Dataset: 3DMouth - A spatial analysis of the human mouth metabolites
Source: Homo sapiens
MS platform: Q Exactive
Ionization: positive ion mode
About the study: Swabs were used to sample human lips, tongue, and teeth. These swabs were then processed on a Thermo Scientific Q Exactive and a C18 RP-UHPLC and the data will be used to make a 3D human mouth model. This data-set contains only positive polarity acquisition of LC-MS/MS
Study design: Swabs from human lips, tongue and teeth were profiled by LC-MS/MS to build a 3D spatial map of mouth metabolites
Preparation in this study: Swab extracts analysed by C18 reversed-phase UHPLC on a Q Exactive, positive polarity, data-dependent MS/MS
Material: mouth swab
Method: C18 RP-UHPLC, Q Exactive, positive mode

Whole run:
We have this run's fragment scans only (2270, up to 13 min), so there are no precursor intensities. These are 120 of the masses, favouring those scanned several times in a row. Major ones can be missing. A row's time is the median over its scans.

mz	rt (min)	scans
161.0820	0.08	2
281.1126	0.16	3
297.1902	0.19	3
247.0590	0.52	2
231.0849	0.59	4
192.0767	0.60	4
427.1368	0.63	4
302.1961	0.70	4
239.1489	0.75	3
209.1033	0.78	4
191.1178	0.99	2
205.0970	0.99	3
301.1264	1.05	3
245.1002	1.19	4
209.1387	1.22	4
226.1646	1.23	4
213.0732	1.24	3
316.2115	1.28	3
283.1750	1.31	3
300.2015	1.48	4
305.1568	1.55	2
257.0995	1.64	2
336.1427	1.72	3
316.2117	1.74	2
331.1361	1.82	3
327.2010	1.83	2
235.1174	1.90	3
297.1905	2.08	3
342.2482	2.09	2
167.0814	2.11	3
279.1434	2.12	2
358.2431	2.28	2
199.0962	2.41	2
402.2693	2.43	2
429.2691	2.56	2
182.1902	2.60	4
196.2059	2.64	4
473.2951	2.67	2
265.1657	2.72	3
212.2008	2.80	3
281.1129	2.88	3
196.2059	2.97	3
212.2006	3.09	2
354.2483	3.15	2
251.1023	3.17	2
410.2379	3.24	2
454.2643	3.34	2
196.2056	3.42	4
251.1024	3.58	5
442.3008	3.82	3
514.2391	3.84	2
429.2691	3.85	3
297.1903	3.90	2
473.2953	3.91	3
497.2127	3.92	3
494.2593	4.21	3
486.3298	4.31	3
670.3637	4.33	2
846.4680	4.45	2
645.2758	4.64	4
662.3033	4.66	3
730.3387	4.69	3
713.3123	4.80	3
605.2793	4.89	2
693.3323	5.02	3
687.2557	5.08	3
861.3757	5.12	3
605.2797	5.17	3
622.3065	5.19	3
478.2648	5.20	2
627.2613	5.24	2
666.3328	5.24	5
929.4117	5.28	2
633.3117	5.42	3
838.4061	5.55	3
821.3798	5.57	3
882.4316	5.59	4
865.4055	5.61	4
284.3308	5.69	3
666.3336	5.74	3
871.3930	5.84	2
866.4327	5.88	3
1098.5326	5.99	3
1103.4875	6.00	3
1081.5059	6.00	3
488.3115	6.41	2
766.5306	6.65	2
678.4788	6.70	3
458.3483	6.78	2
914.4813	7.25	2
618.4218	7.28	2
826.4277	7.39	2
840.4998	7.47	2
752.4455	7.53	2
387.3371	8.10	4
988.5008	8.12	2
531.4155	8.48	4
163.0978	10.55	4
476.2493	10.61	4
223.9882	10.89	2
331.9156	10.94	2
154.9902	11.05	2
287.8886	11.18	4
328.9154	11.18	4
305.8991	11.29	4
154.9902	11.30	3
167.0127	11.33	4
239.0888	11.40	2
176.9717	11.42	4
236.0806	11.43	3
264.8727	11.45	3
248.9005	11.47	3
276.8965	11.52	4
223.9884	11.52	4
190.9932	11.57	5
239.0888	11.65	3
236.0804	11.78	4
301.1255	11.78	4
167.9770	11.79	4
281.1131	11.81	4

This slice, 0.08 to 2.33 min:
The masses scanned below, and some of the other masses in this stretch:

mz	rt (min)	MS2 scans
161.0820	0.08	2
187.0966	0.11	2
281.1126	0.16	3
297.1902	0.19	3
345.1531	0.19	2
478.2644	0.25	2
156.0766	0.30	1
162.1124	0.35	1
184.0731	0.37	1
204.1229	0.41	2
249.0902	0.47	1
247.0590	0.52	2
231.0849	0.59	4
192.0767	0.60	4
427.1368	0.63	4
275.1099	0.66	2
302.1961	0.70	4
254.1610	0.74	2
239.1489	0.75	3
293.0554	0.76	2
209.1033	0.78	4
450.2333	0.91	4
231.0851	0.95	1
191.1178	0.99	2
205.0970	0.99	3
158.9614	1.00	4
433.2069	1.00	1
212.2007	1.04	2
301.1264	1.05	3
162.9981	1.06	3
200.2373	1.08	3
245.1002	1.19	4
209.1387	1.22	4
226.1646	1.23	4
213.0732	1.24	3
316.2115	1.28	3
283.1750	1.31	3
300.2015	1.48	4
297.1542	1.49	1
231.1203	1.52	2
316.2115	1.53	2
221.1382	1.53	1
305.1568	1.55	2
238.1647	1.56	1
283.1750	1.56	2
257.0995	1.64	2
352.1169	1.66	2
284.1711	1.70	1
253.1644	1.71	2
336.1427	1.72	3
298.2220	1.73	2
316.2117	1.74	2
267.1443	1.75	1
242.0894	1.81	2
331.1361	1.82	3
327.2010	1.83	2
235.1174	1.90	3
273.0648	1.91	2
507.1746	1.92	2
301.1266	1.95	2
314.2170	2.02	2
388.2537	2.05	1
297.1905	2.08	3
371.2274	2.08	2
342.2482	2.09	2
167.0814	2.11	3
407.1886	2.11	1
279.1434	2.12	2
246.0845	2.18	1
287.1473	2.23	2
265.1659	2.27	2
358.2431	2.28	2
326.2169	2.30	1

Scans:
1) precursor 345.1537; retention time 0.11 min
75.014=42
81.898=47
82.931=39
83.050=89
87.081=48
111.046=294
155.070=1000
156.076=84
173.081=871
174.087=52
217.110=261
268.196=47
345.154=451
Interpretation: Ion formula probably C14H26NaO8+. Another ion of the same compound would help confirm this.
Peaks:
- 83.050 = C5H7O+
- 87.081 = C5H11O+
- 173.081 = C8H13O4+
- 345.154 = C14H26NaO8+ precursor

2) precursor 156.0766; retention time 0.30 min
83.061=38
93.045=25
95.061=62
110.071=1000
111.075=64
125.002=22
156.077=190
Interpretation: [M+H]+ of C6H9N3O2: histidine, NC(Cc1c[nH]cn1)C(=O)O. Class: Carboxylic acids and derivatives.
Peaks:
- 95.061 = C5H7N2+ loss of CH3NO2
- 110.071 = C5H8N3+ histidine immonium
- 156.077 = C6H10N3O2+ precursor
Possible structures for C6H9N3O2 [M+H]+ (probability):
- histidine, NC(Cc1c[nH]cn1)C(=O)O, p=91%
- something else, p=9%

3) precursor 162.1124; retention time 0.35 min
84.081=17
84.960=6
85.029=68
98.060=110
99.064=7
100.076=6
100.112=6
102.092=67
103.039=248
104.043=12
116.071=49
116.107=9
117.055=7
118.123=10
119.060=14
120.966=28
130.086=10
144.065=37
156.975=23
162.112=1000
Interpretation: The ion is C7H16NO3+.
Peaks:
- 84.081 = C5H10N+ loss of C2H6O3
- 85.029 = C4H5O2+
- 98.060 = C5H8NO+
- 102.092 = C5H12NO+ loss of C2H4O2
- 103.039 = C4H7O3+ loss of C3H9N
- 116.071 = C5H10NO2+ loss of C2H6O
- 118.123 = C6H16NO+ loss of CO2
- 162.112 = C7H16NO3+ precursor

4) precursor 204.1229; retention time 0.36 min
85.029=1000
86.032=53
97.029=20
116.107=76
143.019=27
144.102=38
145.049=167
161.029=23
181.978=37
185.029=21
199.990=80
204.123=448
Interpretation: The ion is C9H18NO4+.
Peaks:
- 85.029 = C4H5O2+
- 116.107 = C6H14NO+ loss of C3H4O3
- 145.049 = C6H9O4+ loss of C3H9N
- 204.123 = C9H18NO4+ precursor

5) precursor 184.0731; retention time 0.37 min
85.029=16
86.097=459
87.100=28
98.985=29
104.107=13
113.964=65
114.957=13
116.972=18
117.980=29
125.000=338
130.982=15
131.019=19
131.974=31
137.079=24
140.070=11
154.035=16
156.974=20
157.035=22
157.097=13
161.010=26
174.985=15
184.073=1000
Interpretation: The ion is C5H15NO4P+.
Peaks:
- 86.097 = C5H12N+ loss of H3PO4
- 98.985 = H4O4P+ loss of C5H11N
- 125.000 = C2H6O4P+ loss of C3H9N
- 184.073 = C5H15NO4P+ precursor

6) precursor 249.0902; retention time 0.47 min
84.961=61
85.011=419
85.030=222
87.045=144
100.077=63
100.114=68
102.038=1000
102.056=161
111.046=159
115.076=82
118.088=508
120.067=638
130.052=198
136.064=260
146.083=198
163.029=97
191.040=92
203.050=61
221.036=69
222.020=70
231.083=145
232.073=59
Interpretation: Low-mass fragments fit 115.076 C6H11O2+, 100.077 C5H10NO+. No formula scored well. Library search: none.

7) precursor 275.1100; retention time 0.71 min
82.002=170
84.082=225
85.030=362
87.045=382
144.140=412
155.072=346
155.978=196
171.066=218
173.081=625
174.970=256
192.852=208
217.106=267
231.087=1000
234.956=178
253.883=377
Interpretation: Low-mass fragments fit 87.045 C4H7O2+, 85.030 C4H5O2+. No formula scored well. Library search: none.

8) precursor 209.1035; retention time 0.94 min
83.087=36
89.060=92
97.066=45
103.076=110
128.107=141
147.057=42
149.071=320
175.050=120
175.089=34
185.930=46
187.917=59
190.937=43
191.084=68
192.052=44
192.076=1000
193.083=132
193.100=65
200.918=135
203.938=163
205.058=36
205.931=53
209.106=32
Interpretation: Ion formula probably C9H13N4O2+. A better scan would help confirm this.
Peaks:
- 103.076 = C5H11O2+
- 149.071 = C8H9N2O+ loss of CH4N2O
- 192.076 = C9H10N3O2+ loss of NH3
- 209.106 = C9H13N4O2+ precursor
Possible structures for C9H12N4O2 [M+H]+ (probability):
- [3-(carbamoylamino)-4-methylphenyl]urea, Cc1ccc(NC(N)=O)cc1NC(N)=O, p=33%
- something else, p=67%

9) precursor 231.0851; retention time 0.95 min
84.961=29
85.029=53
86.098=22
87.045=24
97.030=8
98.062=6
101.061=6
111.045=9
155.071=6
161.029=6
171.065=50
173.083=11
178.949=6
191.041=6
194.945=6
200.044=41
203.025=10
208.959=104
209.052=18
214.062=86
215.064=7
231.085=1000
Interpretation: Ion formula probably C9H12N4NaO2+. A better scan would help confirm this.

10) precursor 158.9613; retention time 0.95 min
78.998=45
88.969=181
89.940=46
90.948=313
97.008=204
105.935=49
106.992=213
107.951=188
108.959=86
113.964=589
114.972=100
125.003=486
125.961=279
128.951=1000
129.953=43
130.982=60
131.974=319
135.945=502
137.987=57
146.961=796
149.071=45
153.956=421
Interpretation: Reads as salt cluster ion.

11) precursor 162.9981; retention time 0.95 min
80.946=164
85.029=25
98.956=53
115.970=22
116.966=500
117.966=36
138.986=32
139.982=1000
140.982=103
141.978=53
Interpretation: Reads as inorganic or metal-containing ion.

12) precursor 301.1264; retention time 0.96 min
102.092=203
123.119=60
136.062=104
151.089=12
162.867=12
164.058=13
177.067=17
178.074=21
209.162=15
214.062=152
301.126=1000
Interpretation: C13H18N4NaO3+; most likely C13H18N4O3 as [M+Na]+. No structure assigned. Another ion of the same compound would help confirm this.
Peaks:
- 102.092 = C5H12NO+
- 178.074 = C9H10N2O2+•
- 214.062 = C11H8N3O2+
- 301.126 = C13H18N4NaO3+ precursor

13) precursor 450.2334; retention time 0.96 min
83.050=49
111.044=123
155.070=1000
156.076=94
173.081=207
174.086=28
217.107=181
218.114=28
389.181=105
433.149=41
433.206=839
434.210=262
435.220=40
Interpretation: [M+NH4]+ of C20H32O10, probably 1,4,7,14,17,20-hexaoxacyclohexacosane-8,13,21,26-tetrone, O=C1CCCCC(=O)OCCOCCOC(=O)CCCCC(=O)OCCOCCO1. Class: Carboxylic acids and derivatives.
Peaks:
- 83.050 = C5H7O+
- 111.044 = C6H7O2+
- 173.081 = C8H13O4+
- 217.107 = C10H17O5+
- 389.181 = C18H29O9+ loss of C2H7NO
- 433.206 = C20H33O10+ loss of NH3
Possible structures for C20H32O10 [M+NH4]+ (probability):
- 1,4,7,14,17,20-hexaoxacyclohexacosane-8,13,21,26-tetrone, O=C1CCCCC(=O)OCCOCCOC(=O)CCCCC(=O)OCCOCCO1, p=74%
- something else, p=26%

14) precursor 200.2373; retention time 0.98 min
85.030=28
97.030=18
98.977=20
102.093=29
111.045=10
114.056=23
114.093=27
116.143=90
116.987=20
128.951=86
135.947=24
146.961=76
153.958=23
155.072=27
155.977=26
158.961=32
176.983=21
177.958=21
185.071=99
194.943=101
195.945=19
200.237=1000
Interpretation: Ion formula probably C13H30N+. A better scan would help confirm this.

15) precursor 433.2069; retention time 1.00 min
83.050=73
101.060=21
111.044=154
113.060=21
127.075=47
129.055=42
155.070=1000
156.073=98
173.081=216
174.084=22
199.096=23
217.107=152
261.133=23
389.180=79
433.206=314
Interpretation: [M+H]+ of C20H32O10; best candidate, uncertain: 1,4,7,14,17,20-hexaoxacyclohexacosane-8,13,21,26-tetrone, O=C1CCCCC(=O)OCCOCCOC(=O)CCCCC(=O)OCCOCCO1. Class: Carboxylic acids and derivatives.
Peaks:
- 83.050 = C5H7O+
- 111.044 = C6H7O2+
- 127.075 = C7H11O2+
- 129.055 = C6H9O3+
- 173.081 = C8H13O4+
- 217.107 = C10H17O5+
- 389.180 = C18H29O9+ loss of C2H4O
- 433.206 = C20H33O10+ precursor
Possible structures for C20H32O10 [M+H]+ (probability):
- 1,4,7,14,17,20-hexaoxacyclohexacosane-8,13,21,26-tetrone, O=C1CCCCC(=O)OCCOCCOC(=O)CCCCC(=O)OCCOCCO1, p=67%
- something else, p=33%

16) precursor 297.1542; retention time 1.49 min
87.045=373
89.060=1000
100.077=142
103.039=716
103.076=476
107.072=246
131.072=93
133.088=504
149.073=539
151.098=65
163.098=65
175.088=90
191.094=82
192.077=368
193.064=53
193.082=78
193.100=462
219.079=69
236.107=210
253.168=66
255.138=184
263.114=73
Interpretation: Ion formula probably C12H25O8+. A better scan would help confirm this.

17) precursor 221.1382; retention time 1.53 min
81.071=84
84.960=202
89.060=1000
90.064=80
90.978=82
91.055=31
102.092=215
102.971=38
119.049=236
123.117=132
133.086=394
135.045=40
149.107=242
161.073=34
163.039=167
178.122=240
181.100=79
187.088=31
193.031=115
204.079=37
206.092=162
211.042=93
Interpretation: C10H21O5+; most likely C10H20O5 as [M+H]+. No structure assigned.
Peaks:
- 81.071 = C6H9+
- 89.060 = C4H9O2+
- 119.049 = C8H7O+
- 123.117 = C9H15+
Possible structures (probability):
- 15-Crown-5, C1COCCOCCOCCOCCO1 as [M+H]+, p=24%
- pentaethylene glycol, OCCOCCOCCOCCOCCO as [M+H-H2O]+, p=14%
- 1,2,5,8,11-pentaoxacyclopentadecane, C1CCOOCCOCCOCCOC1 as [M+H]+, p=3%
- something else, p=59%

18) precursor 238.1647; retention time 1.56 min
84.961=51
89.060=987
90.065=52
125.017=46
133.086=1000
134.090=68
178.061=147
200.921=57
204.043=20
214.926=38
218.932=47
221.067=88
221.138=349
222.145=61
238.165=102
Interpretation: Elutes with scan 17, and the two masses fit one molecule, C10H20O5, as [M+H]+ there and [M+NH4]+ here. [M+NH4]+ of C10H20O5; best candidate, uncertain: 15-Crown-5, C1COCCOCCOCCOCCO1.
Peaks:
- 89.060 = C4H9O2+
- 221.138 = C10H21O5+ loss of NH3
- 238.165 = C10H24NO5+ precursor
Possible structures (probability):
- 15-Crown-5, C1COCCOCCOCCOCCO1 as [M+NH4]+, p=59%
- 2-[2-[2-[2-(2-aminoethoxy)ethoxy]ethoxy]ethoxy]ethanol, NCCOCCOCCOCCOCCO as [M+H]+, p=5%
- something else, p=36%

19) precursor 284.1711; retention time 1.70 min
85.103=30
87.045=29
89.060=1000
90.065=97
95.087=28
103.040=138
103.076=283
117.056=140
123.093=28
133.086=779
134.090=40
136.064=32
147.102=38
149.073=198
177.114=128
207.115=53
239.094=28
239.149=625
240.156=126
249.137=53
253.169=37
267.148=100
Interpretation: C11H26NO7+; most likely C11H22O7 as [M+NH4]+. No structure assigned. A better scan would help confirm this.
Peaks:
- 89.060 = C4H9O2+
- 103.076 = C5H11O2+
- 239.149 = C10H23O6+ loss of CH3NO

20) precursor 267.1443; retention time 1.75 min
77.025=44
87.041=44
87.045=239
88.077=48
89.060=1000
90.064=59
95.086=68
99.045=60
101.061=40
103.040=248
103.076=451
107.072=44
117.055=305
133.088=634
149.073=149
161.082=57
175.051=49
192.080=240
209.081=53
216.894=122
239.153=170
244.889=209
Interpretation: Elutes with scan 19, and the two masses fit one molecule, C11H22O7, as [M+NH4]+ there and [M+H]+ here. The ion is then C11H23O7+.
Peaks:
- 77.025 = C2H5O3+
- 87.045 = C4H7O2+
- 89.060 = C4H9O2+
- 95.086 = C7H11+
- 99.045 = C5H7O2+
- 103.076 = C5H11O2+
- 107.072 = C4H11O3+
- 117.055 = C5H9O3+
- 161.082 = C7H13O4+
Possible structures for C11H22O7 [M+H]+ (probability):
- O=COCCOCCOCCOCCOCCO (in silico), p=11%
- something else, p=89%

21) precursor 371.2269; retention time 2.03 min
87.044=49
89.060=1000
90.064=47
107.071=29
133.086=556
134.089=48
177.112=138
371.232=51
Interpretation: The ion is C16H35O9+.
Peaks:
- 87.044 = C4H7O2+
- 89.060 = C4H9O2+
- 177.112 = C8H17O4+
- 371.232 = C16H35O9+ precursor

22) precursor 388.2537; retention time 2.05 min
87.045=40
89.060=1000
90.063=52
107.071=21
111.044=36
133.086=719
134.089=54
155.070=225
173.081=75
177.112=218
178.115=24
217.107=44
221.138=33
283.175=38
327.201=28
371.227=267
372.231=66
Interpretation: [M+NH4]+ of C16H34O9; best candidate, uncertain: Octaethylene glycol, OCCOCCOCCOCCOCCOCCOCCOCCO.
Peaks:
- 87.045 = C4H7O2+
- 89.060 = C4H9O2+
- 173.081 = C8H13O4+
- 177.112 = C8H17O4+
- 371.227 = C16H35O9+ loss of NH3
Possible structures for C16H34O9 [M+NH4]+ (probability):
- Octaethylene glycol, OCCOCCOCCOCCOCCOCCOCCOCCO, p=54%
- something else, p=46%

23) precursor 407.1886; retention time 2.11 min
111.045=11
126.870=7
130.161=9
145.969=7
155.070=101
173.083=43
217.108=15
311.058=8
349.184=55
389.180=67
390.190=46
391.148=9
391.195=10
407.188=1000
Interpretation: Formula only (level 4): C20H24F2N4O3, [M+H]+.
Peaks:
- 217.108 = C11H13N4O+
- 349.184 = C18H23F2N4O+ loss of C2H2O2
- 389.180 = C20H23F2N4O2+ loss of H2O
- 390.190 = C20H24F2N4O2+•
- 407.188 = C20H25F2N4O3+ precursor

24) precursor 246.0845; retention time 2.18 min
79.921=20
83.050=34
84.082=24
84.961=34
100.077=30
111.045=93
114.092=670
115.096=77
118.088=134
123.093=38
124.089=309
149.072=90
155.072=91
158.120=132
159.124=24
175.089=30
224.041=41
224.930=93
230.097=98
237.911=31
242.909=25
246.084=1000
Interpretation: The ion is C10H13N3NaO3+. Another ion of the same compound would help confirm this.
Peaks:
- 100.077 = C5H10NO+
- 111.045 = C6H7O2+
- 114.092 = C6H12NO+
- 123.093 = C7H11N2+
- 246.084 = C10H13N3NaO3+ precursor

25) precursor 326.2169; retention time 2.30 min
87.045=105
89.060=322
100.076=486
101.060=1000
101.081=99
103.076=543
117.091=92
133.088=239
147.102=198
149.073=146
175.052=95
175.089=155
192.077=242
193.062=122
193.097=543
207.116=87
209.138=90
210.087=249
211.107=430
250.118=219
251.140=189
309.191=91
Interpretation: The ion is C14H32NO7+.
Peaks:
- 87.045 = C4H7O2+
- 89.060 = C4H9O2+
- 101.060 = C5H9O2+
- 103.076 = C5H11O2+
- 117.091 = C6H13O2+
- 147.102 = C7H15O3+
- 209.138 = C9H21O5+
- 309.191 = C14H29O7+ loss of NH3

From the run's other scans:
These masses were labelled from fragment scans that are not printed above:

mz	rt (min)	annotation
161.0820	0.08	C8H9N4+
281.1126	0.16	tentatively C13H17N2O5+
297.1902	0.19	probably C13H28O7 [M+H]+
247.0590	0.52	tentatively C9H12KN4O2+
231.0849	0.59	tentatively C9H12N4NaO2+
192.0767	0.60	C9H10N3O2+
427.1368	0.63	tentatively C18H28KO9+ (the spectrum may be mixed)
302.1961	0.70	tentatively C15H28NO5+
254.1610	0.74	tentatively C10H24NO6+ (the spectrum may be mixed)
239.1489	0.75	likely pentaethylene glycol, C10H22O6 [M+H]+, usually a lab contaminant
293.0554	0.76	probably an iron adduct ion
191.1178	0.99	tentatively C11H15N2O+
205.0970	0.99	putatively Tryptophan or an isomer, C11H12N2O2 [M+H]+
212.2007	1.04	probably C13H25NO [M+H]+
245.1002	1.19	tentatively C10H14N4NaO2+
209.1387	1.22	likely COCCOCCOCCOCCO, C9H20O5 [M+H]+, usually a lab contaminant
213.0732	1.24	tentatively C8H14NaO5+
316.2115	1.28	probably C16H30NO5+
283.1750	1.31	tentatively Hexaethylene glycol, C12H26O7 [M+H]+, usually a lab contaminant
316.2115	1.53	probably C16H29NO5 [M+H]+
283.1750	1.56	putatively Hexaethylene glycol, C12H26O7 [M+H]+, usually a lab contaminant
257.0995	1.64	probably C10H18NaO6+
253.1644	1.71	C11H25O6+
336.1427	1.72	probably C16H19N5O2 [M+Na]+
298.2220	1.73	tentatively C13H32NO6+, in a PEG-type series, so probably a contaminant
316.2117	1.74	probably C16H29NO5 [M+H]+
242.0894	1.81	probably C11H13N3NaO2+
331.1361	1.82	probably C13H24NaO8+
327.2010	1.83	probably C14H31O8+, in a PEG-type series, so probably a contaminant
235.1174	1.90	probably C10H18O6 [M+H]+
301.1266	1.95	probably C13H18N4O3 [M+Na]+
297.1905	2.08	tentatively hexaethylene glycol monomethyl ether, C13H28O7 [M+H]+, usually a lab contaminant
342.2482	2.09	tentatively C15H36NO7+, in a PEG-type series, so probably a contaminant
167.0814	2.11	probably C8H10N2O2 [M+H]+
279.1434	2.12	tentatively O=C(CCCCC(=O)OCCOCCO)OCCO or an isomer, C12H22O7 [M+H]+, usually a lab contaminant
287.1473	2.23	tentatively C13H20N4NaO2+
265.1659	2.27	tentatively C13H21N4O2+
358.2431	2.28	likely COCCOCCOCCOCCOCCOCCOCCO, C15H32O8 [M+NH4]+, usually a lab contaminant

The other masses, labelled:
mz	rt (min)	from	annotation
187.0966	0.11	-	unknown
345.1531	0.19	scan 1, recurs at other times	tentatively C14H26NaO8+ (perhaps background, or a peak's tail)
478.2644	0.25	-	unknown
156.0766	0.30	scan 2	histidine, C6H9N3O2 [M+H]+
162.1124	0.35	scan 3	C7H16NO3+
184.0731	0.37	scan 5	C5H15NO4P+
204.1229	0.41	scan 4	C9H18NO4+
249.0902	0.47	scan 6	unknown
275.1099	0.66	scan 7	unknown
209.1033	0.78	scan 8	tentatively C9H13N4O2+
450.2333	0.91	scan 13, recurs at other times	likely 1,4,7,14,17,20-hexaoxacyclohexacosane-8,13,21,26-tetrone, C20H32O10 [M+NH4]+, usually a lab contaminant (perhaps background, or a peak's tail)
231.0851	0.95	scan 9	tentatively C9H12N4NaO2+
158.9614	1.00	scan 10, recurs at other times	probably a salt cluster ion (perhaps background, or a peak's tail)
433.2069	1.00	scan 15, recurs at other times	tentatively 1,4,7,14,17,20-hexaoxacyclohexacosane-8,13,21,26-tetrone, C20H32O10 [M+H]+, usually a lab contaminant (perhaps background, or a peak's tail)
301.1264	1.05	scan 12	probably C13H18N4O3 [M+Na]+
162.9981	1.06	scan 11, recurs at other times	probably an inorganic or metal-containing ion (perhaps background, or a peak's tail)
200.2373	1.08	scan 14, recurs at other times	tentatively C13H30N+ (perhaps background, or a peak's tail)
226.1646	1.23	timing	probably [M+NH4]+ of the molecule that gives 209.1387 (likely COCCOCCOCCOCCO), usually a lab contaminant
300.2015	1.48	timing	probably [M+NH4]+ of the molecule that gives 283.1750 (putatively Hexaethylene glycol), usually a lab contaminant
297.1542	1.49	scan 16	tentatively C12H25O8+
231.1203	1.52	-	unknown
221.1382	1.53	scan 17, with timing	probably [M+H]+ of the molecule that gives 238.1647 (tentatively 15-Crown-5), usually a lab contaminant
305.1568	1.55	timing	probably [M+Na]+ of the molecule that gives 283.1750 (putatively Hexaethylene glycol), usually a lab contaminant
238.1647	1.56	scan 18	tentatively 15-Crown-5, C10H20O5 [M+NH4]+, usually a lab contaminant
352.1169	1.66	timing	probably [M+K]+ of the molecule that gives 336.1427 (C16H19N5O2)
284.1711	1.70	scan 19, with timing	probably [M+NH4]+ of the molecule that gives 267.1443 (C11H22O7)
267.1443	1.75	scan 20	probably C11H22O7 [M+H]+
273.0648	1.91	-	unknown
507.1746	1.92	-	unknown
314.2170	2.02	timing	probably [M+NH4]+ of the molecule that gives 297.1905 (tentatively hexaethylene glycol monomethyl ether), usually a lab contaminant
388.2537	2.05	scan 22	tentatively Octaethylene glycol, C16H34O9 [M+NH4]+, usually a lab contaminant
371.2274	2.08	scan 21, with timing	probably [M+H]+ of the molecule that gives 388.2537 (tentatively Octaethylene glycol), usually a lab contaminant
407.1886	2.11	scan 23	probably C20H24F2N4O3 [M+H]+
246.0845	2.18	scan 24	probably C10H13N3NaO3+
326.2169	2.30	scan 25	C14H32NO7+

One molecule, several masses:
- At 1.22 min, 2 masses probably come from one molecule, likely COCCOCCOCCOCCO (C9H20O5), usually a lab contaminant: 209.1387 [M+H]+ and 226.1646 [M+NH4]+.
- At 1.56 min, 2 masses probably come from one molecule, tentatively 15-Crown-5 (C10H20O5), usually a lab contaminant: 238.1647 [M+NH4]+ and 221.1382 [M+H]+.
- At 1.56 min, 3 masses probably come from one molecule, putatively Hexaethylene glycol (C12H26O7), usually a lab contaminant: 283.1750 [M+H]+, 305.1568 [M+Na]+ and 300.2015 [M+NH4]+.
- At 1.72 min, 2 masses probably come from one molecule, C16H19N5O2: 336.1427 [M+Na]+ and 352.1169 [M+K]+.
- At 1.75 min, 2 masses probably come from one molecule, C11H22O7: 267.1443 [M+H]+ and 284.1711 [M+NH4]+.
- At 2.05 min, 2 masses probably come from one molecule, tentatively Octaethylene glycol (C16H34O9), usually a lab contaminant: 388.2537 [M+NH4]+ and 371.2274 [M+H]+.
- At 2.08 min, 2 masses probably come from one molecule, tentatively hexaethylene glycol monomethyl ether (C13H28O7), usually a lab contaminant: 297.1905 [M+H]+ and 314.2170 [M+NH4]+.